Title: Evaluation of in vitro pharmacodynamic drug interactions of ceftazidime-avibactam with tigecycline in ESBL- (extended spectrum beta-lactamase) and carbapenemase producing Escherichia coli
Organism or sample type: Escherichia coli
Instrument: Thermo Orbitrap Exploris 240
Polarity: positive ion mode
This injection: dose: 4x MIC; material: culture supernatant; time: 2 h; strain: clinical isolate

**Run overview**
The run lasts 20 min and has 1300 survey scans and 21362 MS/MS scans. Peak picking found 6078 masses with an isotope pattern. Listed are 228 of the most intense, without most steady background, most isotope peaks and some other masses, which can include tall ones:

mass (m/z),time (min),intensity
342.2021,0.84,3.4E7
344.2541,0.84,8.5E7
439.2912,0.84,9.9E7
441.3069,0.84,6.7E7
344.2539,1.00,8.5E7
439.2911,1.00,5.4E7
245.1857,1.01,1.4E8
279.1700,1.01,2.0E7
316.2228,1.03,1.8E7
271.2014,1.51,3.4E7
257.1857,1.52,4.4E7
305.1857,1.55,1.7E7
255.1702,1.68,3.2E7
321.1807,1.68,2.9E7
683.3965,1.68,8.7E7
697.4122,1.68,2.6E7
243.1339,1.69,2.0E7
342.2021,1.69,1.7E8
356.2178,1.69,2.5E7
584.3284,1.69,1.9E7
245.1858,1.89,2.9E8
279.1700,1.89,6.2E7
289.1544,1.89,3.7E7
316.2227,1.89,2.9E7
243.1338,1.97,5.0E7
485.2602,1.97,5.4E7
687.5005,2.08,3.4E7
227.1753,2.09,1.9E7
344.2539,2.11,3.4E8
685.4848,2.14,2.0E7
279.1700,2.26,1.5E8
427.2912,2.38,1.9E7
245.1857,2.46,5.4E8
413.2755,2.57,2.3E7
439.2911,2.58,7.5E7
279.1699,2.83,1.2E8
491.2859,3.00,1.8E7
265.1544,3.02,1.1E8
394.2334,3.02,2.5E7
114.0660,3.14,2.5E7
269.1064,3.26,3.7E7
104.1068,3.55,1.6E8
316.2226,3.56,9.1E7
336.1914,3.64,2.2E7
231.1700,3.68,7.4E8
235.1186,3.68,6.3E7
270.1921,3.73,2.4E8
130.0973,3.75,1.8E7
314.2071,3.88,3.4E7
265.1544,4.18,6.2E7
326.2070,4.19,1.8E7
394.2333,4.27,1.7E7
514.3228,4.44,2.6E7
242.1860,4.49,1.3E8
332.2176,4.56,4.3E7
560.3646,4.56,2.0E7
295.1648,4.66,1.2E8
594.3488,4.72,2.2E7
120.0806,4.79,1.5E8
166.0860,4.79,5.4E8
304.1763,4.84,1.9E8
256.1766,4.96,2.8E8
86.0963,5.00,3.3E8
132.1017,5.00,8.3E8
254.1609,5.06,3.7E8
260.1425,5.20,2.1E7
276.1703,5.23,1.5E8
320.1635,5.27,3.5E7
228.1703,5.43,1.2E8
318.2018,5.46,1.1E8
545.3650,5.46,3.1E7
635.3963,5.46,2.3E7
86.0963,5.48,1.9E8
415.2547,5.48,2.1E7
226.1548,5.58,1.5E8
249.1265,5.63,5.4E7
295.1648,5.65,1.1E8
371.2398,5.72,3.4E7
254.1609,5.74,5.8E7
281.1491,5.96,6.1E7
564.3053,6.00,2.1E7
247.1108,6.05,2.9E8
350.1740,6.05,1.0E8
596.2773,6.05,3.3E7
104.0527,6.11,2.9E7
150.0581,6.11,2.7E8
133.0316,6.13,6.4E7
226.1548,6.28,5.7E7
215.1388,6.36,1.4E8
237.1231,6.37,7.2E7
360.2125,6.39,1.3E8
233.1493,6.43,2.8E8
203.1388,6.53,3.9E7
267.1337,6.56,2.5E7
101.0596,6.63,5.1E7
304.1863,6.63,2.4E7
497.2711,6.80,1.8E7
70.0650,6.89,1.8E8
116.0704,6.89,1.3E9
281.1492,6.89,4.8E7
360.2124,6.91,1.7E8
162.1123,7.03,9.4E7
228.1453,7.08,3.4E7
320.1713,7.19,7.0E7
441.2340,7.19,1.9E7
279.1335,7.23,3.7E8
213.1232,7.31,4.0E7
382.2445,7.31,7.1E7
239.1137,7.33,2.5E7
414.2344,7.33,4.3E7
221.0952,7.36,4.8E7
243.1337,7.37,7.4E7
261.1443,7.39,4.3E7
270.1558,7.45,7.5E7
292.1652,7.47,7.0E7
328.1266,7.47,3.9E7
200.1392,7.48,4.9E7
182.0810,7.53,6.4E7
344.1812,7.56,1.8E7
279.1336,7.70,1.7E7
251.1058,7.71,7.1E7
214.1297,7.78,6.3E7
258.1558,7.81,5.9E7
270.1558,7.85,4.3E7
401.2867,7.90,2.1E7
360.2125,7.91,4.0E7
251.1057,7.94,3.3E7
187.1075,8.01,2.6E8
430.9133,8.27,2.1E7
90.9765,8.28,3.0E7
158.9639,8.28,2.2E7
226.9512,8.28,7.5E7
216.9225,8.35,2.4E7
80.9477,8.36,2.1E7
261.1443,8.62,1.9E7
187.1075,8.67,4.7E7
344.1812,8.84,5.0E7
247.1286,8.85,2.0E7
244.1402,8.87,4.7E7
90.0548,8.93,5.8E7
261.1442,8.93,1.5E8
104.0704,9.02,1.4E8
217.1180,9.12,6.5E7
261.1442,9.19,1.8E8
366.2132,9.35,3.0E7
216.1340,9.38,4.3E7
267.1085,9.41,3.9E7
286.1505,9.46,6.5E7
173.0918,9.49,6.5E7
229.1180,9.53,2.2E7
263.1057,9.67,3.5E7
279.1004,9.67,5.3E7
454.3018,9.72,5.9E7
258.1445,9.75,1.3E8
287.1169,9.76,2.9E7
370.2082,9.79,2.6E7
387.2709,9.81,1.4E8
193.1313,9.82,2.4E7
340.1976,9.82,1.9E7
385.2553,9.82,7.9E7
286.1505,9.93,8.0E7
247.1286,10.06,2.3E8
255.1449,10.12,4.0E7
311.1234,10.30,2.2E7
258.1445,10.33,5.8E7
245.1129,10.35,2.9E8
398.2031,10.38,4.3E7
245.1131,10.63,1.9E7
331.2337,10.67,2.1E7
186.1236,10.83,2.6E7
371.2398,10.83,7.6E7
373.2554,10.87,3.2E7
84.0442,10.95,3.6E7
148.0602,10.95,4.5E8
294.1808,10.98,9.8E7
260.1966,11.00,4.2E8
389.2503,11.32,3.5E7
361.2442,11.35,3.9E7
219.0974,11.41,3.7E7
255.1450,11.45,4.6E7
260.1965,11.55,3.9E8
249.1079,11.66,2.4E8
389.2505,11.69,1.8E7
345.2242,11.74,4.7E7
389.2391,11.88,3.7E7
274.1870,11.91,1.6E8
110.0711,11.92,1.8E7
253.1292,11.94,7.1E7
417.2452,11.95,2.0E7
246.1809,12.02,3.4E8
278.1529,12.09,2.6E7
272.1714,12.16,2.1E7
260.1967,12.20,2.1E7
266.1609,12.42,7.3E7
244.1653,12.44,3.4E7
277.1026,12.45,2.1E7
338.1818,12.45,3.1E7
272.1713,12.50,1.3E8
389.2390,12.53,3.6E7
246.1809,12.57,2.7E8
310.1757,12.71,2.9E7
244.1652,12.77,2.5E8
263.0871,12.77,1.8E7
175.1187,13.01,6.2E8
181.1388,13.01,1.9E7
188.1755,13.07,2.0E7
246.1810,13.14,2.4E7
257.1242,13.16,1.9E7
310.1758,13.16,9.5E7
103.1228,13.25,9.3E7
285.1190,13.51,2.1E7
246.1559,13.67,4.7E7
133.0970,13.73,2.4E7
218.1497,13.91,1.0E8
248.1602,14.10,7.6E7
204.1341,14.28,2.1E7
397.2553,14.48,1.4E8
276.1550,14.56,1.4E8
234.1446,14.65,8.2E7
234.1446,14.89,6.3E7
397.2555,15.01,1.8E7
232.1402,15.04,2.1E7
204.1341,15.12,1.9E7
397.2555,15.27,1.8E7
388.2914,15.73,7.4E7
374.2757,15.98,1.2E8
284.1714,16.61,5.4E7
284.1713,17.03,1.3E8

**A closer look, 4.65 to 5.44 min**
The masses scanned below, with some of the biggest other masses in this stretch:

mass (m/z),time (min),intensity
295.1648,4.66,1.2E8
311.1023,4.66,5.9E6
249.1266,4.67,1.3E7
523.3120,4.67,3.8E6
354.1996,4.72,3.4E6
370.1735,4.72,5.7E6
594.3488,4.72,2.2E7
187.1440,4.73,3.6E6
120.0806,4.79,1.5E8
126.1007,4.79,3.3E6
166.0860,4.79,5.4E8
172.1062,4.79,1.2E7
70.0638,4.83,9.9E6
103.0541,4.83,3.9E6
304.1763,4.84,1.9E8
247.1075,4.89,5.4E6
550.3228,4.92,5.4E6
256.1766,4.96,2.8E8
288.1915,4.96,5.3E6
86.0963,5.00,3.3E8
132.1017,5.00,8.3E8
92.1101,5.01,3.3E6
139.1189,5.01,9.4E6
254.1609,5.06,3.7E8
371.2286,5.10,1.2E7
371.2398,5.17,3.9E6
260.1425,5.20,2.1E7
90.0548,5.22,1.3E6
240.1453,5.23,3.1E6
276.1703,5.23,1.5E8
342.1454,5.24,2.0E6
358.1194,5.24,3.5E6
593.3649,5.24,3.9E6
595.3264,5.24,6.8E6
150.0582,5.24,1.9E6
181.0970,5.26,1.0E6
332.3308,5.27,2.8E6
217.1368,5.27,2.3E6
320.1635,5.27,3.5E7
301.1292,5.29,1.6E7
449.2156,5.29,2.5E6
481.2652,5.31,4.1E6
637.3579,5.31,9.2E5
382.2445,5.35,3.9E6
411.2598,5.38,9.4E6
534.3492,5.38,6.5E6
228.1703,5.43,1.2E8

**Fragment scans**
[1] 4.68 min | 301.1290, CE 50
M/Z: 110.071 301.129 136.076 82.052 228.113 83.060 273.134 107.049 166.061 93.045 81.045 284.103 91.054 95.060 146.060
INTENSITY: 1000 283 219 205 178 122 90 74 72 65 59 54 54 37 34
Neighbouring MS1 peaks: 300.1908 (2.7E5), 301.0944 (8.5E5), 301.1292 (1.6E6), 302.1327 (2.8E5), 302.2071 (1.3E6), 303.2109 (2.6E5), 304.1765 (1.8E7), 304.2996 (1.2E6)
Likely formula C15H16N4O3 ([M+H]+, ion C15H17N4O3+). Likely class: Carboxylic acids and derivatives.
Chance of each structure: O=C1NC(Cc2cnc[nH]2)C(=O)NC1Cc1ccc(O)cc1 as [M+H]+ (in silico) 0.19; YH dipeptide, NC(Cc1ccc(O)cc1)C(=O)NC(Cc1cnc[nH]1)C(=O)O as [M+H-H2O]+ 0.05; not listed 0.76
Peaks: 301.129 = C15H17N4O3+ precursor; 284.103 = C15H14N3O3+; 273.134 = C14H17N4O2+; 228.113 = C13H14N3O+; 166.061 = C7H8N3O2+; 136.076 = C8H10NO+; 110.071 = C5H8N3+; 107.049 = C7H7O+; 93.045 = C5H5N2+; 91.054 = C7H7+; 83.060 = C4H7N2+; 81.045 = C4H5N2+

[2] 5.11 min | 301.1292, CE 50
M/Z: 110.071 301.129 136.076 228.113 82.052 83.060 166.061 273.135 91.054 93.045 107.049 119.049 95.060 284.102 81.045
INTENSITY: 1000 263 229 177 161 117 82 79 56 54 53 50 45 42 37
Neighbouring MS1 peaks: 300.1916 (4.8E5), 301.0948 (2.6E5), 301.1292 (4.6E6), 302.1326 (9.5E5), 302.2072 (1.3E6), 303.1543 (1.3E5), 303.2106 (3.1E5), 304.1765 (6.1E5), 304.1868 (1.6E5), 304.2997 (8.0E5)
Likely formula C15H16N4O3 ([M+H]+, ion C15H17N4O3+). Likely class: Carboxylic acids and derivatives.
Chance of each structure: O=C1NC(Cc2cnc[nH]2)C(=O)NC1Cc1ccc(O)cc1 as [M+H]+ (in silico) 0.19; YH dipeptide, NC(Cc1ccc(O)cc1)C(=O)NC(Cc1cnc[nH]1)C(=O)O as [M+H-H2O]+ 0.05; not listed 0.76
Peaks: 301.129 = C15H17N4O3+ precursor; 284.102 = C15H14N3O3+; 273.135 = C14H17N4O2+; 228.113 = C13H14N3O+; 166.061 = C7H8N3O2+; 136.076 = C8H10NO+; 119.049 = C8H7O+; 110.071 = C5H8N3+; 107.049 = C7H7O+; 95.060 = C5H7N2+; 93.045 = C5H5N2+; 91.054 = C7H7+; 83.060 = C4H7N2+

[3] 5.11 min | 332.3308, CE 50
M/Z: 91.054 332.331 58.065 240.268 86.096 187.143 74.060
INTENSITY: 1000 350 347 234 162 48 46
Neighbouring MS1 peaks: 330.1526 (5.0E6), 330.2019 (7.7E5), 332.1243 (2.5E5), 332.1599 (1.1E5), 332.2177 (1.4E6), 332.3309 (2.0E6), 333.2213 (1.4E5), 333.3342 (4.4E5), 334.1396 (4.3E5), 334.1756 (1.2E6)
Ion formula C23H42N+; adduct and structure open. Likely class: Benzene and substituted derivatives.
Peaks: 332.331 = C23H42N+ precursor; 240.268 = C16H34N+; 91.054 = C7H7+; 86.096 = C5H12N+; 58.065 = C3H8N+

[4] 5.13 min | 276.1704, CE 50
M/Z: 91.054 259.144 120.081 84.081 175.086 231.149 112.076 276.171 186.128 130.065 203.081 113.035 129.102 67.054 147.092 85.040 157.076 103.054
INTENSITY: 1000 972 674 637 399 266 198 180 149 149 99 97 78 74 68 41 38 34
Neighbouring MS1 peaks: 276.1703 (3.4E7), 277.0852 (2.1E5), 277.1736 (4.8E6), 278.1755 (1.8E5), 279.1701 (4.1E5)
Ion formula C15H22N3O2+; adduct and structure open. Likely class: Carboxylic acids and derivatives.
Peaks: 276.171 = C15H22N3O2+ precursor; 259.144 = C15H19N2O2+; 231.149 = C14H19N2O+; 203.081 = C11H11N2O2+; 186.128 = C13H16N+; 175.086 = C10H11N2O+; 147.092 = C9H11N2+; 130.065 = C9H8N+; 129.102 = C6H13N2O+; 120.081 = C8H10N+; 113.035 = C4H5N2O2+; 112.076 = C6H10NO+; 91.054 = C7H7+; 85.040 = C3H5N2O+; 84.081 = C5H10N+; 67.054 = C5H7+

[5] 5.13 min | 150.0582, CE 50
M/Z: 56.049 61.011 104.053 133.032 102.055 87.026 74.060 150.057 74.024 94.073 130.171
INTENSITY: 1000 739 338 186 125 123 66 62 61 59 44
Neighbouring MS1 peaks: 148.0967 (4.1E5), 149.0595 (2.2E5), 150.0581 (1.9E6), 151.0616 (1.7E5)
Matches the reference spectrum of Methionine. Formula C5H11NO2S, ion [M+H]+, structure CSCCC(N)C(=O)O. Class: Organic acids and derivatives > Carboxylic acids and derivatives.
Peaks: 150.057 = C5H12NO2S+ precursor; 133.032 = C5H9O2S+; 104.053 = C4H10NS+; 102.055 = C4H8NO2+; 87.026 = C4H7S+; 74.060 = C3H8NO+; 74.024 = C2H4NO2+; 61.011 = C2H5S+; 56.049 = C3H6N+

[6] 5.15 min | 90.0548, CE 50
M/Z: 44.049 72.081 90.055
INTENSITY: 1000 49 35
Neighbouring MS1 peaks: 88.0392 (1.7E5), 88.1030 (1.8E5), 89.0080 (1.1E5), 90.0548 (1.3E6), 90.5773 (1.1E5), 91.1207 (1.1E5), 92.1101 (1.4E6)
Ion formula C3H8NO2+; adduct and structure open. May be an in-source fragment.
Peaks: 90.055 = C3H8NO2+ precursor; 44.049 = C2H6N+

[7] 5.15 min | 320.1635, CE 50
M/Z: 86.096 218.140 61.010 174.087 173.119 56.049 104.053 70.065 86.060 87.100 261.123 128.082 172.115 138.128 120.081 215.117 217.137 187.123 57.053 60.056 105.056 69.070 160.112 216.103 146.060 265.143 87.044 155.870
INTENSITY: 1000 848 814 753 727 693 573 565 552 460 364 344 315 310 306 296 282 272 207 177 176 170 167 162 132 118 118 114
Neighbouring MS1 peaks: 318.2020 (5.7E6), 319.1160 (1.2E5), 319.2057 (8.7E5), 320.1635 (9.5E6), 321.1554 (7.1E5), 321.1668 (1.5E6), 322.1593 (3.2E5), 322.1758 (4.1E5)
Likely formula C13H25N3O4S ([M+H]+, ion C13H26N3O4S+). Likely class: Carboxylic acids and derivatives.
Peaks: 217.137 = C10H21N2OS+; 215.117 = C13H15N2O+; 187.123 = C12H15N2+; 174.087 = C6H12N3O3+; 173.119 = C12H15N+•; 172.115 = C9H18NS+; 160.112 = C11H14N+; 146.060 = C9H8NO+; 138.128 = C9H16N+; 128.082 = C5H10N3O+; 120.081 = C8H10N+; 104.053 = C4H10NS+; 87.044 = C4H7O2+; 86.096 = C5H12N+; 86.060 = C4H8NO+; 70.065 = C4H8N+; 69.070 = C5H9+; 61.010 = C2H5S+; 56.049 = C3H6N+

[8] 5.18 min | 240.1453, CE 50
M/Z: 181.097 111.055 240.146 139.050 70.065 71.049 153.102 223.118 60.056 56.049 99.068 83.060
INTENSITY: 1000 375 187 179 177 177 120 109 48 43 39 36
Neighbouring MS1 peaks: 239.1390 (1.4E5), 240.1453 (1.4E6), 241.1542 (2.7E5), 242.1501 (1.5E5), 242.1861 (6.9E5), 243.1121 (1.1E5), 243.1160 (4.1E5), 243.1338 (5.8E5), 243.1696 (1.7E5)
Likely formula C10H17N5O2 ([M+H]+, ion C10H18N5O2+).
Peaks: 240.146 = C10H18N5O2+ precursor; 223.118 = C10H15N4O2+; 181.097 = C9H13N2O2+; 153.102 = C8H13N2O+; 139.050 = C6H7N2O2+; 111.055 = C5H7N2O+; 71.049 = C4H7O+; 70.065 = C4H8N+; 56.049 = C3H6N+

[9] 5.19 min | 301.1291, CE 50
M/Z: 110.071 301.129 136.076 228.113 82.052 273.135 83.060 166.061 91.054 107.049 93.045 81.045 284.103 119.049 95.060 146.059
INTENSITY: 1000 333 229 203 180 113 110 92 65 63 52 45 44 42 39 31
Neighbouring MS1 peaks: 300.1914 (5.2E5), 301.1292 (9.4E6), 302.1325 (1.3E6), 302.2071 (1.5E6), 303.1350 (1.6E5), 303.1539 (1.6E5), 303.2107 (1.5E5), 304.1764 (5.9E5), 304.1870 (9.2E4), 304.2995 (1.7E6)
Likely formula C15H16N4O3 ([M+H]+, ion C15H17N4O3+). Likely class: Carboxylic acids and derivatives.
Chance of each structure: O=C1NC(Cc2cnc[nH]2)C(=O)NC1Cc1ccc(O)cc1 as [M+H]+ (in silico) 0.19; YH dipeptide, NC(Cc1ccc(O)cc1)C(=O)NC(Cc1cnc[nH]1)C(=O)O as [M+H-H2O]+ 0.05; not listed 0.76
Peaks: 301.129 = C15H17N4O3+ precursor; 284.103 = C15H14N3O3+; 273.135 = C14H17N4O2+; 228.113 = C13H14N3O+; 166.061 = C7H8N3O2+; 136.076 = C8H10NO+; 119.049 = C8H7O+; 110.071 = C5H8N3+; 107.049 = C7H7O+; 93.045 = C5H5N2+; 91.054 = C7H7+; 83.060 = C4H7N2+; 81.045 = C4H5N2+

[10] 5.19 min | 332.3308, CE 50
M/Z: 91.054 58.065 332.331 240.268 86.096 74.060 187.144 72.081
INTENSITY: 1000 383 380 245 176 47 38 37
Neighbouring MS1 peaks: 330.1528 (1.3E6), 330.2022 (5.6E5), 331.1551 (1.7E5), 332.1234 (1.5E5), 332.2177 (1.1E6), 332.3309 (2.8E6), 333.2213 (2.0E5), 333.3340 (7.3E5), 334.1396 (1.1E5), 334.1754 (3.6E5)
Ion formula C23H42N+; adduct and structure open. Likely class: Benzene and substituted derivatives.
Peaks: 332.331 = C23H42N+ precursor; 240.268 = C16H34N+; 91.054 = C7H7+; 86.096 = C5H12N+; 58.065 = C3H8N+

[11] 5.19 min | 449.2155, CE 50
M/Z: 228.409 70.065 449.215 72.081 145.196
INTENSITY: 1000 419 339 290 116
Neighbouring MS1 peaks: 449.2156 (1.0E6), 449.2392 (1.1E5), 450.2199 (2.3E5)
Ion formula C20H34KN4O5+; adduct and structure open. Another ion of the same compound would help confirm this. Much of the strong signal is not assigned to this ion.

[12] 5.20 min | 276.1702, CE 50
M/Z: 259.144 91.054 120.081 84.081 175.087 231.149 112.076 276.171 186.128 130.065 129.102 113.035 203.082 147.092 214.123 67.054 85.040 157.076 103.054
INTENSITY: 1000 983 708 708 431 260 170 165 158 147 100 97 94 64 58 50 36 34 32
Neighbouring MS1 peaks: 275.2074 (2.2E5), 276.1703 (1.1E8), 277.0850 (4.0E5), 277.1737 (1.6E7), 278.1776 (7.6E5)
Ion formula C15H22N3O2+; adduct and structure open. Likely class: Carboxylic acids and derivatives.
Peaks: 276.171 = C15H22N3O2+ precursor; 259.144 = C15H19N2O2+; 231.149 = C14H19N2O+; 214.123 = C14H16NO+; 203.082 = C11H11N2O2+; 186.128 = C13H16N+; 175.087 = C10H11N2O+; 147.092 = C9H11N2+; 130.065 = C9H8N+; 129.102 = C6H13N2O+; 120.081 = C8H10N+; 113.035 = C4H5N2O2+; 112.076 = C6H10NO+; 91.054 = C7H7+; 84.081 = C5H10N+; 67.054 = C5H7+

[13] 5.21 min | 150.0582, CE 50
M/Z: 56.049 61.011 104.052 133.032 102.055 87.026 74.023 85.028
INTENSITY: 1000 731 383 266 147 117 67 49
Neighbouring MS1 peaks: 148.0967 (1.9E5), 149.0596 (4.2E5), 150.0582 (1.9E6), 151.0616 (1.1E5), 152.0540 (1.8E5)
C5H11NO2S, seen as [M+H]+. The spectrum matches Methionine, CSCCC(N)C(=O)O (MSI level 2).
Peaks: 133.032 = C5H9O2S+; 104.052 = C4H10NS+; 102.055 = C4H8NO2+; 87.026 = C4H7S+; 85.028 = C4H5O2+; 74.023 = C2H4NO2+; 61.011 = C2H5S+; 56.049 = C3H6N+

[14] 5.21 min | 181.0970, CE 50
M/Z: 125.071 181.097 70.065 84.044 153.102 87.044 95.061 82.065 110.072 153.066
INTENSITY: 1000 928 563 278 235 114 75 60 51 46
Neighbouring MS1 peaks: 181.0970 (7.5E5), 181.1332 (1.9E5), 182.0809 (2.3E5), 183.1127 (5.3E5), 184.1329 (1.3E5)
Ion formula C9H13N2O2+; adduct and structure open.
Peaks: 181.097 = C9H13N2O2+ precursor; 153.102 = C8H13N2O+; 153.066 = C7H9N2O2+; 125.071 = C6H9N2O+; 95.061 = C5H7N2+; 87.044 = C4H7O2+; 84.044 = C4H6NO+; 82.065 = C5H8N+; 70.065 = C4H8N+

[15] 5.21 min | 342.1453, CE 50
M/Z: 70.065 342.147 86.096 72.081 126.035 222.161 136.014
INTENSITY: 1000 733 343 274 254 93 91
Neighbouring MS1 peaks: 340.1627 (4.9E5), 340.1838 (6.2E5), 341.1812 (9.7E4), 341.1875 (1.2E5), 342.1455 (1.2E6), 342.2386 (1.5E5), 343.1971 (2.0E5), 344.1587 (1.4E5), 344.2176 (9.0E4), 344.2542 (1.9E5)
Comes out with scan 7, and the two masses fit one molecule, C13H25N3O4S, as [M+H]+ there and [M+Na]+ here. The ion is then C13H25N3NaO4S+.
Peaks: 342.147 = C13H25N3NaO4S+ precursor; 126.035 = C4H9NNaS+; 86.096 = C5H12N+; 72.081 = C4H10N+; 70.065 = C4H8N+

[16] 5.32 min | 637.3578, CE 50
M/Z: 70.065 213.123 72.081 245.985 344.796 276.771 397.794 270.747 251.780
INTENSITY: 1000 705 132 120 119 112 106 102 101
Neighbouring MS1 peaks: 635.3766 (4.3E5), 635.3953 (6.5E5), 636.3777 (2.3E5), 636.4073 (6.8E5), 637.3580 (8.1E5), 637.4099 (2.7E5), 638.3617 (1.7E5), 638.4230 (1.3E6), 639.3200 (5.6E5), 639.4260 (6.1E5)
Small ions: 72.081 C4H10N+, 70.065 C4H8N+.

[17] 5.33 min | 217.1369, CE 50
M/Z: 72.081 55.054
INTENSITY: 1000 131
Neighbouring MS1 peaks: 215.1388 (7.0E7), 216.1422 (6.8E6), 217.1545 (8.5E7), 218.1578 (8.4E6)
Comes out with scan 7, whose fragments include this mass, so it may be a piece broken off in the ion source. From this scan alone: Tentative composition C10H21N2OS+. May be an in-source fragment. The spectrum may be mixed.
Peaks: 72.081 = C4H10N+; 55.054 = C4H7+

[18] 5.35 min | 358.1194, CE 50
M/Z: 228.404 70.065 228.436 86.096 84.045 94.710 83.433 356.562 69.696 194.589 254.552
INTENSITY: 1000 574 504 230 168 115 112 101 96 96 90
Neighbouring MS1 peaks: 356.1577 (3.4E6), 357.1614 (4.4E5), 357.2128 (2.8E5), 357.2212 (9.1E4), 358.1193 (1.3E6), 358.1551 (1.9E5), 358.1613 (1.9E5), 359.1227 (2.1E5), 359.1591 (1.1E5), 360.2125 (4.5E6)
Elutes with scan 7, and together they fit one molecule, C13H25N3O4S, as [M+H]+ there and [M+K]+ here. So this ion is probably C13H25KN3O4S+.

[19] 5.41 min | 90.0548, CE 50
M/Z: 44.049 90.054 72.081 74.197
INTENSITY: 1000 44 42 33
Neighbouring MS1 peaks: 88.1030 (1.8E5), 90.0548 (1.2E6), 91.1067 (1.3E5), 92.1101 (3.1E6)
Ion formula C3H8NO2+; adduct and structure open. Likely class: Carboxylic acids and derivatives. May be an in-source fragment.
Peaks: 90.054 = C3H8NO2+ precursor; 44.049 = C2H6N+

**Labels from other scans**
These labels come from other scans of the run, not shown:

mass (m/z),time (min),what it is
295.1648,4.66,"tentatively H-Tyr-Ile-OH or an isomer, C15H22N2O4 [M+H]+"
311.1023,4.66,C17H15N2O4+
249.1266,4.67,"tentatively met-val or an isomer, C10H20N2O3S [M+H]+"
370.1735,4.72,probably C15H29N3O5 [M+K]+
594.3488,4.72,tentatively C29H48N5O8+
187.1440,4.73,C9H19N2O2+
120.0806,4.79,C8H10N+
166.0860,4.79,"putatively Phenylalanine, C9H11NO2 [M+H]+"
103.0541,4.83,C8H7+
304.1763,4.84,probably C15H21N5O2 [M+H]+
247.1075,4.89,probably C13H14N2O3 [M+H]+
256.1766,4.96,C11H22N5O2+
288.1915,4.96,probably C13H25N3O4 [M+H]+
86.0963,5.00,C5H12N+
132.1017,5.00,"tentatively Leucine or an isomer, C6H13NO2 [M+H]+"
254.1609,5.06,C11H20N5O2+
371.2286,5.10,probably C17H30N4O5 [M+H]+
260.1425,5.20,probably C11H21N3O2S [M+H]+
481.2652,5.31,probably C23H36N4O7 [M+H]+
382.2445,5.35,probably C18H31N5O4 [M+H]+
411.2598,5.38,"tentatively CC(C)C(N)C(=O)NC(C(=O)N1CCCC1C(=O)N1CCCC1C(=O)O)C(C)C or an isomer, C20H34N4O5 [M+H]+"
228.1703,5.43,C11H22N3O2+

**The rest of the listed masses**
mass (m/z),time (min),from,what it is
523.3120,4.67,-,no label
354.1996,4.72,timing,probably [M+Na]+ of the molecule that gives 370.1735 (C15H29N3O5)
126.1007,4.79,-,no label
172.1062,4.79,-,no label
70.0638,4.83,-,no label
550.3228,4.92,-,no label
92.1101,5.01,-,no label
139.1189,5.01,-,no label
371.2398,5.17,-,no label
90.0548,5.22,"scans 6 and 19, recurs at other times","C3H8NO2+ (perhaps background, or a peak's tail)"
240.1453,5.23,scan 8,probably C10H17N5O2 [M+H]+
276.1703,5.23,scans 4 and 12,C15H22N3O2+
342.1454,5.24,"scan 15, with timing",probably [M+Na]+ of the molecule that gives 320.1635 (C13H25N3O4S)
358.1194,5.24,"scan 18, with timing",probably [M+K]+ of the molecule that gives 320.1635 (C13H25N3O4S)
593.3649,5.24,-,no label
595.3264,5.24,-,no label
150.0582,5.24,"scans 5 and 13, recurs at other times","putatively Methionine, C5H11NO2S [M+H]+ (perhaps background, or a peak's tail)"
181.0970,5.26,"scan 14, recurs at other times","C9H13N2O2+ (perhaps background, or a peak's tail)"
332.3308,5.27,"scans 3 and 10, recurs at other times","C23H42N+ (perhaps background, or a peak's tail)"
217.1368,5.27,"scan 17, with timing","C10H21N2OS+, probably an in-source fragment of the molecule that gives 320.1635 (C13H25N3O4S)"
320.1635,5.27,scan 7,probably C13H25N3O4S [M+H]+
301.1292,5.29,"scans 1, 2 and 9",probably C15H16N4O3 [M+H]+
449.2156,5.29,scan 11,probably C20H34KN4O5+ (the spectrum may be mixed)
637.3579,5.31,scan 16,no label
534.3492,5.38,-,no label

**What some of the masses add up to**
- At 4.72 min, 2 masses probably come from one molecule, C15H29N3O5: 370.1735 [M+K]+ and 354.1996 [M+Na]+.
- At 5.27 min, 4 masses probably come from one molecule, C13H25N3O4S: 320.1635 [M+H]+, 342.1454 [M+Na]+, 358.1194 [M+K]+ and 217.1368 fragment.